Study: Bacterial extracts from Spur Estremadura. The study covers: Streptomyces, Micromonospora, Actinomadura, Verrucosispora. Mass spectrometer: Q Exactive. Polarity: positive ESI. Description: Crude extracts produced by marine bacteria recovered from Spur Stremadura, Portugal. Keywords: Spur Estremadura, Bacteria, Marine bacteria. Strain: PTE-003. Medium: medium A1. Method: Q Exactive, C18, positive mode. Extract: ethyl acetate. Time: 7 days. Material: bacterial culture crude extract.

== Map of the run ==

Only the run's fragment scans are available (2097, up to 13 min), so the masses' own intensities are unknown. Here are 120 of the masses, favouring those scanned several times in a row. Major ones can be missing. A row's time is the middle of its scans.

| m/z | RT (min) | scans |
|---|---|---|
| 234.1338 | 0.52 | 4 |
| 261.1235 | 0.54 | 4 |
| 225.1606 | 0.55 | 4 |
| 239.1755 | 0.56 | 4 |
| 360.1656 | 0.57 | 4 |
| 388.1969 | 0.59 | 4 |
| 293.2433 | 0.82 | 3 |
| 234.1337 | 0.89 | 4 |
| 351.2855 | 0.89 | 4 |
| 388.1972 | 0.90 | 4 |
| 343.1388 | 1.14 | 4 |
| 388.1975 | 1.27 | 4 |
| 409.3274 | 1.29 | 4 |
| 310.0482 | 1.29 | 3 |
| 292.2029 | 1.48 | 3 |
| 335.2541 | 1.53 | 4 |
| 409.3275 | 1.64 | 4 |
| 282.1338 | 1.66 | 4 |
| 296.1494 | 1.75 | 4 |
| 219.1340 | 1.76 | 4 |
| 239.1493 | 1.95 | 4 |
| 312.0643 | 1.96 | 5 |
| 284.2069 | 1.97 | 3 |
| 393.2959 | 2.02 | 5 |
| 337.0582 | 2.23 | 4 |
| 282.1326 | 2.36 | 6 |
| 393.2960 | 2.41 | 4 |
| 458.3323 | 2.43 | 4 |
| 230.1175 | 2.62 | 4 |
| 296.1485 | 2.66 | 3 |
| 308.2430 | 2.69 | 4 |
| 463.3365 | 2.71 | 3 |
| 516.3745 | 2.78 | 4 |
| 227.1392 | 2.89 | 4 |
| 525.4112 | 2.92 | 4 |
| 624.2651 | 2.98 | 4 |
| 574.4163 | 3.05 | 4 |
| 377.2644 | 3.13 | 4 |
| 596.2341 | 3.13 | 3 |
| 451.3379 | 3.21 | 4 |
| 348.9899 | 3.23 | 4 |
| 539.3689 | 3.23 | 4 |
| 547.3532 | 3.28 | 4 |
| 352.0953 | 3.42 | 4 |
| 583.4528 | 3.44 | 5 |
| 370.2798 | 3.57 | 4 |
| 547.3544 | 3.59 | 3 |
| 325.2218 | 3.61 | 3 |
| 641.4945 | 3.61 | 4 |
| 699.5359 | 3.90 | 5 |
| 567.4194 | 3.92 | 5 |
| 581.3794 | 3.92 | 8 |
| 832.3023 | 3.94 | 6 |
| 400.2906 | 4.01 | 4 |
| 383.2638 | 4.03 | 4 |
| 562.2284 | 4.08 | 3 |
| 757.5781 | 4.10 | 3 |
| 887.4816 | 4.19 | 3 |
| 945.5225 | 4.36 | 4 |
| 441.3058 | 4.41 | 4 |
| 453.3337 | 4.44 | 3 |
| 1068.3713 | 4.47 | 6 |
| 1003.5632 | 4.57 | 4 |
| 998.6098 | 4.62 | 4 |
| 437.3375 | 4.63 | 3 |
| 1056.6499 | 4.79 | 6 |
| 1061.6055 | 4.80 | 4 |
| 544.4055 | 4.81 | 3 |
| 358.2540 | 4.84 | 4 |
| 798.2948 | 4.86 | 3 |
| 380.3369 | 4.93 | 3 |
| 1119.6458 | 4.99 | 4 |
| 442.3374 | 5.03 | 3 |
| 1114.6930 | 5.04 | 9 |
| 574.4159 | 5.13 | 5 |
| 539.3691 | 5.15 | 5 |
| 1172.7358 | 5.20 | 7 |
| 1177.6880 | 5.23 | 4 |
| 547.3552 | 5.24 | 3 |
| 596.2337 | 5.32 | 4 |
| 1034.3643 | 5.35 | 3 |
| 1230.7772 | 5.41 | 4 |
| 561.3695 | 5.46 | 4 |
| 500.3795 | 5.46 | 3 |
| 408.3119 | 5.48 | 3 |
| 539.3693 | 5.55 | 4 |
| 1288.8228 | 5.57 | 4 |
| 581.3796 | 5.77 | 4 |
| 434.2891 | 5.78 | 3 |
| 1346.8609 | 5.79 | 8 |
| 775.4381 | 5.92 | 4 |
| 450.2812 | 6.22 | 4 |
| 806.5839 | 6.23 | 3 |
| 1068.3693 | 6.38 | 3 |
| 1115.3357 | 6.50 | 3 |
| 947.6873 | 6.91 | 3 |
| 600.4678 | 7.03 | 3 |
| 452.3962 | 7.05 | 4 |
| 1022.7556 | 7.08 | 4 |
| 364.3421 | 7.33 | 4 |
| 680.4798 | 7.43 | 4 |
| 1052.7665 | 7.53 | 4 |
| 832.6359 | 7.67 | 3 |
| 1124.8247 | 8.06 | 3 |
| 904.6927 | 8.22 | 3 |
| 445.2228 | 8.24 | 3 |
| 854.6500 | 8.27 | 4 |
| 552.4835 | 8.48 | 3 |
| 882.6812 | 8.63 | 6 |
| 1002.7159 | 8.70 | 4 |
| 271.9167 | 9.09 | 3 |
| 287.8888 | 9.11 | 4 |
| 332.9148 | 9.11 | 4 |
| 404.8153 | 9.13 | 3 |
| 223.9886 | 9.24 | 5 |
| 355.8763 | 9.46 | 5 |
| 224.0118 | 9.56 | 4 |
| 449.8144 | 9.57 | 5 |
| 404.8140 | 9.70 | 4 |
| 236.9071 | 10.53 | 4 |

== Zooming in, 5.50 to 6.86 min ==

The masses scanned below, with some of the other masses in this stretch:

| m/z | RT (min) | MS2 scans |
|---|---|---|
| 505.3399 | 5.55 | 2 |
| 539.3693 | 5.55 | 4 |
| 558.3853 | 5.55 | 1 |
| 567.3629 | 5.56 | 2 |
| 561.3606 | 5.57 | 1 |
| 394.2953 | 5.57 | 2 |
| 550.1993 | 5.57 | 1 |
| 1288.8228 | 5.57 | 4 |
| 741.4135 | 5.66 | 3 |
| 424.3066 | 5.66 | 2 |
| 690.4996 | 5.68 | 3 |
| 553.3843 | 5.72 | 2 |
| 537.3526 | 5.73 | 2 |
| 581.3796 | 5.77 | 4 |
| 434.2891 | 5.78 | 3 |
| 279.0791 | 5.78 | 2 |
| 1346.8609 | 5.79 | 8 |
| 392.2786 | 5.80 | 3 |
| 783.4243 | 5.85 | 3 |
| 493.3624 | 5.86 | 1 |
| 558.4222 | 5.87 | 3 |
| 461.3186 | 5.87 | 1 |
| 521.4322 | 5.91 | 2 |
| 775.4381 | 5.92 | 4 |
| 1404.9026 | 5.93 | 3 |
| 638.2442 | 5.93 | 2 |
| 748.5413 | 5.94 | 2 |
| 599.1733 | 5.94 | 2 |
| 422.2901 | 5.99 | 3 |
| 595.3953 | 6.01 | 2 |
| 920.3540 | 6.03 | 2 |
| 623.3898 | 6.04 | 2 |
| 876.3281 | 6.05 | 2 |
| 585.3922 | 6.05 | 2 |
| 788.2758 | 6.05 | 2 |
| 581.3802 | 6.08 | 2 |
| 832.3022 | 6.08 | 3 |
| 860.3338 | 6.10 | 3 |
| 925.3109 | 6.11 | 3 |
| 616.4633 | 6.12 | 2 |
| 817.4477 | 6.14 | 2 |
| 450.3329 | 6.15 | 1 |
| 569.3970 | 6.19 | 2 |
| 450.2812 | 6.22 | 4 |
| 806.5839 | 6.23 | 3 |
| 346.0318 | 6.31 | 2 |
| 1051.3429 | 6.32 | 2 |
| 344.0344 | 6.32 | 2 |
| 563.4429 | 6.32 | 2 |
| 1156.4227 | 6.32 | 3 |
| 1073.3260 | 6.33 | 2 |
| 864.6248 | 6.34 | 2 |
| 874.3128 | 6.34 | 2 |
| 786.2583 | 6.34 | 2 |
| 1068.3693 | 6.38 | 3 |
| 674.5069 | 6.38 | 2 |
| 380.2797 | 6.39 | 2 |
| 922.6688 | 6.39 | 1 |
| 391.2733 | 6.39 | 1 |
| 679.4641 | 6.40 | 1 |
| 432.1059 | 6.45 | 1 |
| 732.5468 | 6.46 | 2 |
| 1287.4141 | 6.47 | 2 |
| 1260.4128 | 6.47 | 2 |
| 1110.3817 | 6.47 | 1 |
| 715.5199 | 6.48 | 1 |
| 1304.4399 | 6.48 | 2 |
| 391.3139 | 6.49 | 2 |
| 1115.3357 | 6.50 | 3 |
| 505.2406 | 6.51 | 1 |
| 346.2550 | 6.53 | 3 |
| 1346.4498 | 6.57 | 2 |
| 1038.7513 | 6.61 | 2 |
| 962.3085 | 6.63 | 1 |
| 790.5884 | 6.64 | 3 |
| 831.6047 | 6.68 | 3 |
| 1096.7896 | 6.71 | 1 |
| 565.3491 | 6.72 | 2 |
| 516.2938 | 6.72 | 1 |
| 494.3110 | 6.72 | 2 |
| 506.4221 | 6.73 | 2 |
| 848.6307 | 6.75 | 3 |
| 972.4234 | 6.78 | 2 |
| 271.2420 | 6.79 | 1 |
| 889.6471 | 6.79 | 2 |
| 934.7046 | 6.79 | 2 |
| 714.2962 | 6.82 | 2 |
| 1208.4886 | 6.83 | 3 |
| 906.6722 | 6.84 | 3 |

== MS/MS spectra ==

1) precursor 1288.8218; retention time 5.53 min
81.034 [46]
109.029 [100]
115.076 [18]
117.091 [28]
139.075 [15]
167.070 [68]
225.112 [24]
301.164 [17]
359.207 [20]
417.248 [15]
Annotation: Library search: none. No formula scored well. Small ions: 81.034 C5H5O+.

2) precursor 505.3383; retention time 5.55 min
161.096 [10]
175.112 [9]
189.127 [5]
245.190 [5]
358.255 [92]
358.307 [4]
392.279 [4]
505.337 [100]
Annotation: Tentative composition C24H50NaO9+. Another ion of the same compound would help confirm this.

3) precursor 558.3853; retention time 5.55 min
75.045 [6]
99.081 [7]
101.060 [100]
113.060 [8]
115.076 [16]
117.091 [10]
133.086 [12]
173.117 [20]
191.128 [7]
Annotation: Tentative composition C26H56NO11+. The call may need more than this one scan. Confidence 0.60.
Peak formulas, by exact mass: 75.045 C3H7O2+; 99.081 C6H11O+; 101.060 C5H9O2+; 113.060 C6H9O2+; 115.076 C6H11O2+; 117.091 C6H13O2+; 133.086 C6H13O3+; 173.117 C9H17O3+; 191.128 C9H19O4+

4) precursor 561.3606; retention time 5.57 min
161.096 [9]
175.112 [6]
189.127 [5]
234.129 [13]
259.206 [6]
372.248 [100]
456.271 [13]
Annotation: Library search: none. No formula scored well.

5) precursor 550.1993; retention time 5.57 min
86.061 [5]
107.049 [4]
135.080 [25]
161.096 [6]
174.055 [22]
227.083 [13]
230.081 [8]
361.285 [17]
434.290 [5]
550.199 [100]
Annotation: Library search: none. No formula scored well. Small ions: 86.061 C4H8NO+.

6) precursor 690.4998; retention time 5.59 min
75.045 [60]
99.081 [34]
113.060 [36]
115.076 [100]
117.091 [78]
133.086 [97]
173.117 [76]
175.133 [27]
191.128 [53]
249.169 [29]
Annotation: C33H72NO13+; most likely C33H68O13 as [M+NH4]+. No structure assigned. Confidence 0.84.
Peak formulas, by exact mass: 75.045 C3H7O2+; 99.081 C6H11O+; 113.060 C6H9O2+; 115.076 C6H11O2+; 117.091 C6H13O2+; 133.086 C6H13O3+; 173.117 C9H17O3+; 175.133 C9H19O3+; 191.128 C9H19O4+; 249.169 C12H25O5+

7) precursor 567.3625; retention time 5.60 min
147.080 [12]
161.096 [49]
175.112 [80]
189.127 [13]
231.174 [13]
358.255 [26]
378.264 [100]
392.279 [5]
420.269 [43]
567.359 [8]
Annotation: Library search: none. Tentative formulas, best first: C30H51N2O8+, score 0.18.

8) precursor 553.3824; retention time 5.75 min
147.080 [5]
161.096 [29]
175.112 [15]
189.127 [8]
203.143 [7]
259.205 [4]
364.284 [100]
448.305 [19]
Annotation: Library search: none. Tentative formulas, best first: C30H53N2O7+, score 0.09.

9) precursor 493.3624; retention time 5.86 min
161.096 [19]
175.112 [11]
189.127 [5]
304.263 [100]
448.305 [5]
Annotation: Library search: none. Tentative formulas, best first: C28H49N2O5+, score 0.55. Under C28H49N2O5+: peaks explained: 448.305 C26H42NO5+, 304.263 C20H34NO+, 189.127 C13H17O+, 175.112 C12H15O+, 161.096 C11H13O+.

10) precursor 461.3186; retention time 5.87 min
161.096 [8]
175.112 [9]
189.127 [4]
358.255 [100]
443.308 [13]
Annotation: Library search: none. Tentative formulas, best first: C30H41N2O2+, score 0.26. Precursor loses H2O to 443.308.

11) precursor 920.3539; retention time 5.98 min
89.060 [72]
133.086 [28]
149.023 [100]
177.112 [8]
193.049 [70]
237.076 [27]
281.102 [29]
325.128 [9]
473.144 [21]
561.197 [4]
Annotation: C44H58NO20+; most likely C44H54O20 as [M+NH4]+. No structure assigned. Confidence 0.74. Likely class: Benzene and substituted derivatives.
Peak formulas, by exact mass: 89.060 C4H9O2+; 133.086 C6H13O3+; 149.023 C8H5O3+; 177.112 C8H17O4+; 193.049 C10H9O4+; 237.076 C12H13O5+; 281.102 C14H17O6+; 325.128 C16H21O7+; 473.144 C24H25O10+; 561.197 C28H33O12+

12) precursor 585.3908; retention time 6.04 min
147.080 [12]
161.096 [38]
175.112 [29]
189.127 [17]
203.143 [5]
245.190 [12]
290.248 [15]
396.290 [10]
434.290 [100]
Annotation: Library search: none. Tentative formulas, best first: C34H53N2O6+, score 0.15.

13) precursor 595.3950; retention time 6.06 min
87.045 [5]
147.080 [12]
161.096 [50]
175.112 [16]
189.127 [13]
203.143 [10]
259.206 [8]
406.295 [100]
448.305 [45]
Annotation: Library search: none. Tentative formulas, best first: C32H55N2O8+, score 0.15.

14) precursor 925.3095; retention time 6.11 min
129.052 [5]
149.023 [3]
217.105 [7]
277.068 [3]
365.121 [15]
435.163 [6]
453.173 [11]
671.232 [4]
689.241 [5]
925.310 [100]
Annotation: C44H54NaO20+; most likely C44H54O20 as [M+Na]+. No structure assigned. Confidence 0.96. Likely class: Benzene and substituted derivatives.
Ranked candidates for C44H54O20 [M+Na]+: O=C(OCCOCCO)c1ccccc1C(=O)OCCOCCOC(=O)c1ccccc1C(=O)OCCOCCOC(=O)c1ccccc1C(=O)OCCOCCOCCOCCO (in silico), p=0.22; none of these, p=0.78
Peak formulas, by exact mass: 129.052 C4H10NaO3+; 149.023 C8H5O3+; 217.105 C8H18NaO5+; 277.068 C12H14NaO6+; 365.121 C16H22NaO8+; 925.310 C44H54NaO20+ precursor

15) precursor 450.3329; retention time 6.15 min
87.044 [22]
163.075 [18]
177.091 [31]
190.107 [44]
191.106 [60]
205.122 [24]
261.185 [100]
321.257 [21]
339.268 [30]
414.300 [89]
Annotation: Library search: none. No formula scored well. Small ions: 87.044 C4H7O2+.

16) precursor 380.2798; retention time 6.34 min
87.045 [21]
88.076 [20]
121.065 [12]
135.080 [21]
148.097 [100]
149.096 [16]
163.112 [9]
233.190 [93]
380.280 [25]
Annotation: Tentative composition C22H38NO4+. Confidence 0.90.
Peak formulas, by exact mass: 87.045 C4H7O2+; 88.076 C4H10NO+; 121.065 C8H9O+; 135.080 C9H11O+; 148.097 C6H14NO3+; 149.096 C10H13O+; 163.112 C11H15O+; 233.190 C16H25O+; 380.280 C22H38NO4+ precursor

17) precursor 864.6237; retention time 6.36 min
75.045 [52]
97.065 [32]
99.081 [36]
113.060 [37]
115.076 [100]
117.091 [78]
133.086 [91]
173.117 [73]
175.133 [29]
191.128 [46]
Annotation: C42H90NO16+; most likely C42H86O16 as [M+NH4]+. No structure assigned. Confidence 0.74.
Peak formulas, by exact mass: 75.045 C3H7O2+; 97.065 C6H9O+; 99.081 C6H11O+; 113.060 C6H9O2+; 115.076 C6H11O2+; 117.091 C6H13O2+; 133.086 C6H13O3+; 173.117 C9H17O3+; 175.133 C9H19O3+; 191.128 C9H19O4+

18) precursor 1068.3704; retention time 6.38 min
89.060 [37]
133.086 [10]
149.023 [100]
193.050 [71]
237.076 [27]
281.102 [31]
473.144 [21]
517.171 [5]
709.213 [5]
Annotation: C52H62NO23+; most likely C52H58O23 as [M+NH4]+. No structure assigned. Confidence 0.74.
Ranked candidates for C52H58O23 [M+NH4]+: Cochphthester G, O=C(OCCOCCO)c1ccccc1C(=O)OCCOCCOC(=O)c1ccccc1C(=O)OCCOCCOC(=O)c1ccccc1C(=O)OCCOCCOC(=O)c1ccccc1C(=O)OCCOCCO, p=0.14; O=C(OCCO)c1ccccc1C(=O)OCCOCCOC(=O)c1ccccc1C(=O)OCCOCCOC(=O)c1ccccc1C(=O)OCCOCCOC(=O)c1ccccc1C(=O)OCCOCCOCCO (in silico), p=0.04; none of these, p=0.82
Peak formulas, by exact mass: 89.060 C4H9O2+; 133.086 C6H13O3+; 149.023 C8H5O3+; 193.050 C10H9O4+; 237.076 C12H13O5+; 281.102 C14H17O6+; 473.144 C24H25O10+; 517.171 C26H29O11+; 709.213 C36H37O15+

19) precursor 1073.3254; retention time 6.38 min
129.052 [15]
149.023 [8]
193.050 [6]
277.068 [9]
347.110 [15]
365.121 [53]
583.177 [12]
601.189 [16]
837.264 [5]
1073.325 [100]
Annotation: Elutes with scan 18, and together they fit one molecule, C52H58O23, as [M+NH4]+ there and [M+Na]+ here. Likely Cochphthester G, O=C(OCCOCCO)c1ccccc1C(=O)OCCOCCOC(=O)c1ccccc1C(=O)OCCOCCOC(=O)c1ccccc1C(=O)OCCOCCOC(=O)c1ccccc1C(=O)OCCOCCO (C52H58O23, [M+Na]+). Confidence 0.74. Likely class: Benzene and substituted derivatives.
Ranked candidates for C52H58O23 [M+Na]+: Cochphthester G, O=C(OCCOCCO)c1ccccc1C(=O)OCCOCCOC(=O)c1ccccc1C(=O)OCCOCCOC(=O)c1ccccc1C(=O)OCCOCCOC(=O)c1ccccc1C(=O)OCCOCCO, p=0.74; none of these, p=0.26
Peak formulas, by exact mass: 129.052 C4H10NaO3+; 149.023 C8H5O3+; 193.050 C10H9O4+; 277.068 C12H14NaO6+; 347.110 C16H20NaO7+; 365.121 C16H22NaO8+; 1073.325 C52H58NaO23+ precursor

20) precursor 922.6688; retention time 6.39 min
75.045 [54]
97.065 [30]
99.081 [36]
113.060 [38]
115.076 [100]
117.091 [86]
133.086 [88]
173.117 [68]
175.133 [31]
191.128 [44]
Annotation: Tentative composition C45H96NO17+. Confidence 0.58.
Peak formulas, by exact mass: 75.045 C3H7O2+; 97.065 C6H9O+; 99.081 C6H11O+; 113.060 C6H9O2+; 115.076 C6H11O2+; 117.091 C6H13O2+; 133.086 C6H13O3+; 173.117 C9H17O3+; 175.133 C9H19O3+; 191.128 C9H19O4+

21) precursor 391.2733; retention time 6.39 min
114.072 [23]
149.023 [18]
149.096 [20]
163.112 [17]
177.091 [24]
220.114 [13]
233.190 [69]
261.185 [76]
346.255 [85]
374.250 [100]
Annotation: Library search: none. Tentative formulas, best first: C18H39N4O3S+, score 0.34.

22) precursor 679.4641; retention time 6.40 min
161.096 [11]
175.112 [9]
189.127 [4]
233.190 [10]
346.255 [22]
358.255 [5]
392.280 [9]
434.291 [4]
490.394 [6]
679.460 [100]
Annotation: Tentative composition C33H68NaO12+. Another ion of the same compound would help confirm this. Confidence 0.75.
Peak formulas, by exact mass: 161.096 C11H13O+; 175.112 C12H15O+; 189.127 C13H17O+; 233.190 C16H25O+; 679.460 C33H68NaO12+ precursor

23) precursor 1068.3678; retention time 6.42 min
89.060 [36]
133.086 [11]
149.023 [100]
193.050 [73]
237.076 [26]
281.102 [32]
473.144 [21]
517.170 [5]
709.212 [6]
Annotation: Elutes with scan 19, and the two masses fit one molecule, C52H58O23, as [M+Na]+ there and [M+NH4]+ here. The ion is then C52H62NO23+.
Ranked candidates for C52H58O23 [M+NH4]+: Cochphthester G, O=C(OCCOCCO)c1ccccc1C(=O)OCCOCCOC(=O)c1ccccc1C(=O)OCCOCCOC(=O)c1ccccc1C(=O)OCCOCCOC(=O)c1ccccc1C(=O)OCCOCCO, p=0.14; O=C(OCCO)c1ccccc1C(=O)OCCOCCOC(=O)c1ccccc1C(=O)OCCOCCOC(=O)c1ccccc1C(=O)OCCOCCOC(=O)c1ccccc1C(=O)OCCOCCOCCO (in silico), p=0.04; none of these, p=0.82
Peak formulas, by exact mass: 89.060 C4H9O2+; 133.086 C6H13O3+; 149.023 C8H5O3+; 193.050 C10H9O4+; 237.076 C12H13O5+; 281.102 C14H17O6+; 473.144 C24H25O10+; 517.170 C26H29O11+; 709.212 C36H37O15+

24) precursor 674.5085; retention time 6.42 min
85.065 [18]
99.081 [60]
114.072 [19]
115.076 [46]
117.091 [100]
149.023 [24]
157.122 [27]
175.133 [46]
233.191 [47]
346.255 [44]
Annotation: The ion is C33H72NO12+. Confidence 0.92. Likely class: Organooxygen compounds. This scan alone may not settle the call.
Peak formulas, by exact mass: 85.065 C5H9O+; 99.081 C6H11O+; 115.076 C6H11O2+; 117.091 C6H13O2+; 149.023 C8H5O3+; 157.122 C9H17O2+; 175.133 C9H19O3+; 233.191 C16H25O+; 346.255 C25H32N+

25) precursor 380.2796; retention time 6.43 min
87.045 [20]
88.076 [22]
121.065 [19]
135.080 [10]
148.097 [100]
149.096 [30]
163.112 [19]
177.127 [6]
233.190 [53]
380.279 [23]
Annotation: Tentative composition C22H38NO4+. Confidence 0.90.
Peak formulas, by exact mass: 87.045 C4H7O2+; 88.076 C4H10NO+; 121.065 C8H9O+; 135.080 C9H11O+; 148.097 C6H14NO3+; 149.096 C10H13O+; 163.112 C11H15O+; 177.127 C12H17O+; 233.190 C16H25O+; 380.279 C22H38NO4+ precursor

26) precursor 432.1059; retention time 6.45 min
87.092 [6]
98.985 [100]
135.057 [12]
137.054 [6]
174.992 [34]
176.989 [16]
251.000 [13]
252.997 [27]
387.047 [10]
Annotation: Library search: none. No formula scored well. Precursor loses C2H7N to 387.047. Small ions: 87.092 C4H11N2+.

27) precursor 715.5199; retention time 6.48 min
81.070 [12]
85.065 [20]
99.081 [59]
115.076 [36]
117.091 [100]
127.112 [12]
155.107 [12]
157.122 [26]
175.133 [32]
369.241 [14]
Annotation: [M+H]+ of C36H74O13; probably PPG (12), CC(O)COC(C)COC(C)COC(C)COC(C)COC(C)COC(C)COC(C)COC(C)COC(C)COC(C)COC(C)CO or a near isomer. Confidence 0.87. Likely class: Organooxygen compounds.
Ranked candidates for C36H74O13 [M+H]+: PPG (12), CC(O)COC(C)COC(C)COC(C)COC(C)COC(C)COC(C)COC(C)COC(C)COC(C)COC(C)COC(C)CO, p=0.39; none of these, p=0.61
Peak formulas, by exact mass: 81.070 C6H9+; 85.065 C5H9O+; 99.081 C6H11O+; 115.076 C6H11O2+; 117.091 C6H13O2+; 127.112 C8H15O+; 155.107 C9H15O2+; 157.122 C9H17O2+; 175.133 C9H19O3+; 369.241 C24H33O3+

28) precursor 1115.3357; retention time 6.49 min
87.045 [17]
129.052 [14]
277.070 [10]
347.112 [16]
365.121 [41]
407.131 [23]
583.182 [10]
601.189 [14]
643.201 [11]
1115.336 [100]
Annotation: C54H60NaO24+; most likely C54H60O24 as [M+Na]+. No structure assigned. Confidence 0.88.
Ranked candidates for C54H60O24 [M+Na]+: CC(=O)OCCOCCOC(=O)c1ccccc1C(=O)OCCOCCOC(=O)c1ccccc1C(=O)OCCOCCOC(=O)c1ccccc1C(=O)OCCOCCOC(=O)c1ccccc1C(=O)OCCOCCO (in silico), p=0.16; none of these, p=0.84
Peak formulas, by exact mass: 87.045 C4H7O2+; 129.052 C4H10NaO3+; 365.121 C16H22NaO8+; 1115.336 C54H60NaO24+ precursor

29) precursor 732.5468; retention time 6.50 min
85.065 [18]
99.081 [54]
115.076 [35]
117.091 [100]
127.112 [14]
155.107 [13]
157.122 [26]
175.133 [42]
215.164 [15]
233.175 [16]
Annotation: Elutes with scan 27, and together they fit one molecule, C36H74O13, as [M+H]+ there and [M+NH4]+ here. Tentatively PPG (12), CC(O)COC(C)COC(C)COC(C)COC(C)COC(C)COC(C)COC(C)COC(C)COC(C)COC(C)COC(C)CO (C36H74O13, [M+NH4]+). Confidence 0.53. Likely class: Organooxygen compounds.
Ranked candidates for C36H74O13 [M+NH4]+: PPG (12), CC(O)COC(C)COC(C)COC(C)COC(C)COC(C)COC(C)COC(C)COC(C)COC(C)COC(C)COC(C)CO, p=0.53; none of these, p=0.47
Peak formulas, by exact mass: 85.065 C5H9O+; 99.081 C6H11O+; 115.076 C6H11O2+; 117.091 C6H13O2+; 127.112 C8H15O+; 155.107 C9H15O2+; 157.122 C9H17O2+; 175.133 C9H19O3+; 215.164 C12H23O3+; 233.175 C12H25O4+

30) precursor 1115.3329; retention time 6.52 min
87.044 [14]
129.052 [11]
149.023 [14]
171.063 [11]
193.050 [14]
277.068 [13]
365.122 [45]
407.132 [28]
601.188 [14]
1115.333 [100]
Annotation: C54H60NaO24+; most likely C54H60O24 as [M+Na]+. No structure assigned. Confidence 0.88.
Ranked candidates for C54H60O24 [M+Na]+: CC(=O)OCCOCCOC(=O)c1ccccc1C(=O)OCCOCCOC(=O)c1ccccc1C(=O)OCCOCCOC(=O)c1ccccc1C(=O)OCCOCCOC(=O)c1ccccc1C(=O)OCCOCCO (in silico), p=0.16; none of these, p=0.84
Peak formulas, by exact mass: 87.044 C4H7O2+; 129.052 C4H10NaO3+; 149.023 C8H5O3+; 171.063 C6H12NaO4+; 193.050 C10H9O4+; 277.068 C12H14NaO6+; 407.132 C18H24NaO9+; 1115.333 C54H60NaO24+ precursor

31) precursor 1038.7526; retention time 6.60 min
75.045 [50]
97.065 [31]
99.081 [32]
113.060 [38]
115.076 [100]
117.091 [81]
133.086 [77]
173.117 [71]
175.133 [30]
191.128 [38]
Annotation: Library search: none. No formula scored well. Small ions: 75.045 C3H7O2+.

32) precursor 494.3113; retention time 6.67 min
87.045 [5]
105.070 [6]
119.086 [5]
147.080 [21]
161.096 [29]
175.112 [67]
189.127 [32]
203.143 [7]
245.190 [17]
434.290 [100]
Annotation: The ion is C27H44NO7+. Confidence 0.93.
Peak formulas, by exact mass: 87.045 C4H7O2+; 105.070 C8H9+; 119.086 C9H11+; 147.080 C10H11O+; 161.096 C11H13O+; 175.112 C12H15O+; 189.127 C13H17O+; 203.143 C14H19O+; 245.190 C17H25O+; 434.290 C25H40NO5+ (C2H4O2 lost)

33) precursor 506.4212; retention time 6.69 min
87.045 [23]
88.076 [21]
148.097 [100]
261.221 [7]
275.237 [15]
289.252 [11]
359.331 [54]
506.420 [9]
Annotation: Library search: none. Tentative formulas, best first: C31H56NO4+, score 0.88. Under C31H56NO4+: assigned ions: 359.331 C25H43O+, 289.252 C20H33O+, 275.237 C19H31O+, 261.221 C18H29O+, 148.097 C6H14NO3+, 88.076 C4H10NO+, 87.045 C4H7O2+.

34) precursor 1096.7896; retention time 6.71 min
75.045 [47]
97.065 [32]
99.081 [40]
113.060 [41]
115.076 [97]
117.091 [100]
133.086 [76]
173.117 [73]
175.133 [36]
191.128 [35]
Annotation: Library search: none. No formula scored well. Small ions: 99.081 C6H11O+, 75.045 C3H7O2+.

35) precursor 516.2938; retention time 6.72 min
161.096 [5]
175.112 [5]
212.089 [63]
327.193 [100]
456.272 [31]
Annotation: Tentative composition C27H43NNaO7+. Another ion of the same compound would help confirm this. Confidence 0.87.
Peak formulas, by exact mass: 161.096 C11H13O+; 175.112 C12H15O+; 212.089 C8H15NNaO4+; 327.193 C19H28NaO3+; 456.272 C25H39NNaO5+ (C2H4O2 lost)

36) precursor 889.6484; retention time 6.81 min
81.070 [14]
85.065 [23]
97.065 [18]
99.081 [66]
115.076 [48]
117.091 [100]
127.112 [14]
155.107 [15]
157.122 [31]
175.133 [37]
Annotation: The ion is C45H93O16+. Confidence 0.94. Likely class: Organooxygen compounds.
Peak formulas, by exact mass: 81.070 C6H9+; 85.065 C5H9O+; 97.065 C6H9O+; 99.081 C6H11O+; 115.076 C6H11O2+; 117.091 C6H13O2+; 127.112 C8H15O+; 155.107 C9H15O2+; 157.122 C9H17O2+; 175.133 C9H19O3+

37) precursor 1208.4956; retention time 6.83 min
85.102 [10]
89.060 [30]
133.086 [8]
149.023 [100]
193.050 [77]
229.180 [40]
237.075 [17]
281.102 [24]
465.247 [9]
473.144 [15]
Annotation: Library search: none. No formula scored well. Small ions: 89.060 C4H9O2+, 85.102 C6H13+. Often a marker: 89.060 (polyethylene glycol unit); isomers are possible.

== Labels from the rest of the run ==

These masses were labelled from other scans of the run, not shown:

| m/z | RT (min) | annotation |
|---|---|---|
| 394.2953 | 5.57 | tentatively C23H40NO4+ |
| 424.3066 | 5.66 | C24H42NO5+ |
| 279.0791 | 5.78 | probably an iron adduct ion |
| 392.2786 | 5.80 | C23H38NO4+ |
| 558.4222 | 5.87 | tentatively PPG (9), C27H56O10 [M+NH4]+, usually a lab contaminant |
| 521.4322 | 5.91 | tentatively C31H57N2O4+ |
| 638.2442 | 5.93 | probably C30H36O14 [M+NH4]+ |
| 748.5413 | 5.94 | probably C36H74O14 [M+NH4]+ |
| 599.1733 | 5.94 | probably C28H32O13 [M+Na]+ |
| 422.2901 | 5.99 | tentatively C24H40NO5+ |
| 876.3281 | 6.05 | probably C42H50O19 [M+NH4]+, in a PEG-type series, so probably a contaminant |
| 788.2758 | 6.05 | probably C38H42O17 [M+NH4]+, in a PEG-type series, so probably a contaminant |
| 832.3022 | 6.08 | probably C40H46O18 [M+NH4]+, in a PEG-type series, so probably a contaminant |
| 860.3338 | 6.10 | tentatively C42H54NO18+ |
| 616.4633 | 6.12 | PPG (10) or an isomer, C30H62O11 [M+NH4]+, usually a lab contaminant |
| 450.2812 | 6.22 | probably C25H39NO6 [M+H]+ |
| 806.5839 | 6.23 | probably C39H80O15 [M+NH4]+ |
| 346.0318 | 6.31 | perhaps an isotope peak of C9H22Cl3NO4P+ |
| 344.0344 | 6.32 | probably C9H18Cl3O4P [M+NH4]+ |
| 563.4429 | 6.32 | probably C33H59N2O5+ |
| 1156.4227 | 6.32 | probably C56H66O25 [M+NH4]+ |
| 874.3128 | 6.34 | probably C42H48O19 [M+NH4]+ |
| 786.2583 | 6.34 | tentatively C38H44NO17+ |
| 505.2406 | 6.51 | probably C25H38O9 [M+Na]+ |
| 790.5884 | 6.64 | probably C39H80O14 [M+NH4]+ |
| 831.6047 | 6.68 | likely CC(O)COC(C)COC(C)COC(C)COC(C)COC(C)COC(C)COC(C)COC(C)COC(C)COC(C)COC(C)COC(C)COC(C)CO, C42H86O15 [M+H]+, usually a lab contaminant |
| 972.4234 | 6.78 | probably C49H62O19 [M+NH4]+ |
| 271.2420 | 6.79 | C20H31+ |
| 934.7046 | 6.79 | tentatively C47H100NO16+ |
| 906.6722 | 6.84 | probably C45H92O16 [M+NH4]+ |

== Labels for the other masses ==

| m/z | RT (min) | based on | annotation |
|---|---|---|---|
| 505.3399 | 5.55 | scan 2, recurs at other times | tentatively C24H50NaO9+ (perhaps background, or a peak's tail) |
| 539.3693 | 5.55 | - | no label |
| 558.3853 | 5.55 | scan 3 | tentatively C26H56NO11+ |
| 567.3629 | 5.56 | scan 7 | no label |
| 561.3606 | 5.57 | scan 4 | no label |
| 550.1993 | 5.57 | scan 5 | no label |
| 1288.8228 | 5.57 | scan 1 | no label |
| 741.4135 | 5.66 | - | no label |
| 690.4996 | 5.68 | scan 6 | probably C33H68O13 [M+NH4]+ |
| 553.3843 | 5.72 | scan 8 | no label |
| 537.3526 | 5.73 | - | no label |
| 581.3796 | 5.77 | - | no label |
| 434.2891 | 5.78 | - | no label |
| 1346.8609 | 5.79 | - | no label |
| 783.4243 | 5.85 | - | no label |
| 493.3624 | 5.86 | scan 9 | no label |
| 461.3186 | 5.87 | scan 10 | no label |
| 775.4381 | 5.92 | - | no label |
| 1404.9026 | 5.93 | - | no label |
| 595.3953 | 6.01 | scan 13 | no label |
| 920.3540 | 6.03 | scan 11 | probably C44H54O20 [M+NH4]+, in a PEG-type series, so probably a contaminant |
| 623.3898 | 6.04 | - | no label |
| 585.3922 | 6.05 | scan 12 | no label |
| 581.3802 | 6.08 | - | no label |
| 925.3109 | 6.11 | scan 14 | probably C44H54O20 [M+Na]+ |
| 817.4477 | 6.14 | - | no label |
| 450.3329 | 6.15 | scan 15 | no label |
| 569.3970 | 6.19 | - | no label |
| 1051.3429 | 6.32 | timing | probably [M+H]+ of the molecule that gives 1073.3260 (likely Cochphthester G) |
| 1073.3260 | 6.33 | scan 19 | likely Cochphthester G, C52H58O23 [M+Na]+ |
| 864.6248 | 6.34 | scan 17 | probably C42H86O16 [M+NH4]+ |
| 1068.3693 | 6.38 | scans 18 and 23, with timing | probably [M+NH4]+ of the molecule that gives 1073.3260 (likely Cochphthester G) |
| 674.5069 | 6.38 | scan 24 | probably C33H72NO12+ |
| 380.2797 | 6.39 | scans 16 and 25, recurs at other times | tentatively C22H38NO4+ (perhaps background, or a peak's tail) |
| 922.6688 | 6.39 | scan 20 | tentatively C45H96NO17+ |
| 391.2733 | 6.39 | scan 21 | no label |
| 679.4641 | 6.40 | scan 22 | tentatively C33H68NaO12+ |
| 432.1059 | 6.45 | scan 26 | no label |
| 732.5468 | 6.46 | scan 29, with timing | probably [M+NH4]+ of the molecule that gives 715.5199 (likely PPG (12) or an isomer), usually a lab contaminant |
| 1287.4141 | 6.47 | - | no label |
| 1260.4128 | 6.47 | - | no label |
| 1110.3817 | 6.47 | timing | probably [M+NH4]+ of the molecule that gives 1115.3357 (C54H60O24) |
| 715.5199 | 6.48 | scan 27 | likely PPG (12) or an isomer, C36H74O13 [M+H]+, usually a lab contaminant |
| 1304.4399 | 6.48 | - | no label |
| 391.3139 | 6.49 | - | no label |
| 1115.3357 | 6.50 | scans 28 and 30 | probably C54H60O24 [M+Na]+ |
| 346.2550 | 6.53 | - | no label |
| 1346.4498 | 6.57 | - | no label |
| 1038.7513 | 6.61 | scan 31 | no label |
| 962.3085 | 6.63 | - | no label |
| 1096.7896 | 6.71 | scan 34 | no label |
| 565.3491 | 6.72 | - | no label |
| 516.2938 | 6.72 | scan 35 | tentatively C27H43NNaO7+ |
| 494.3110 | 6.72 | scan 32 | C27H44NO7+ |
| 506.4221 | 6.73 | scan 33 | no label |
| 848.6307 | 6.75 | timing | probably [M+NH4]+ of the molecule that gives 831.6047 (C42H86O15), usually a lab contaminant |
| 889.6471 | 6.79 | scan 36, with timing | probably [M+H]+ of the molecule that gives 906.6722 (C45H92O16) |
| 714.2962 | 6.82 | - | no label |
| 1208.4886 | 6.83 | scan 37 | no label |

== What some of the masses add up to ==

- At 6.33 min, 3 masses probably come from one molecule, likely Cochphthester G (C52H58O23): 1073.3260 [M+Na]+, 1051.3429 [M+H]+ and 1068.3693 [M+NH4]+.
- At 6.48 min, 2 masses probably come from one molecule, likely PPG (12) or an isomer (C36H74O13), usually a lab contaminant: 715.5199 [M+H]+ and 732.5468 [M+NH4]+.
- At 6.50 min, 2 masses probably come from one molecule, C54H60O24: 1115.3357 [M+Na]+ and 1110.3817 [M+NH4]+.
- At 6.68 min, 2 masses probably come from one molecule, likely CC(O)COC(C)COC(C)COC(C)COC(C)COC(C)COC(C)COC(C)COC(C)COC(C)COC(C)COC(C)COC(C)COC(C)CO (C42H86O15), usually a lab contaminant: 831.6047 [M+H]+ and 848.6307 [M+NH4]+.
- At 6.84 min, 2 masses probably come from one molecule, C45H92O16: 906.6722 [M+NH4]+ and 889.6471 [M+H]+.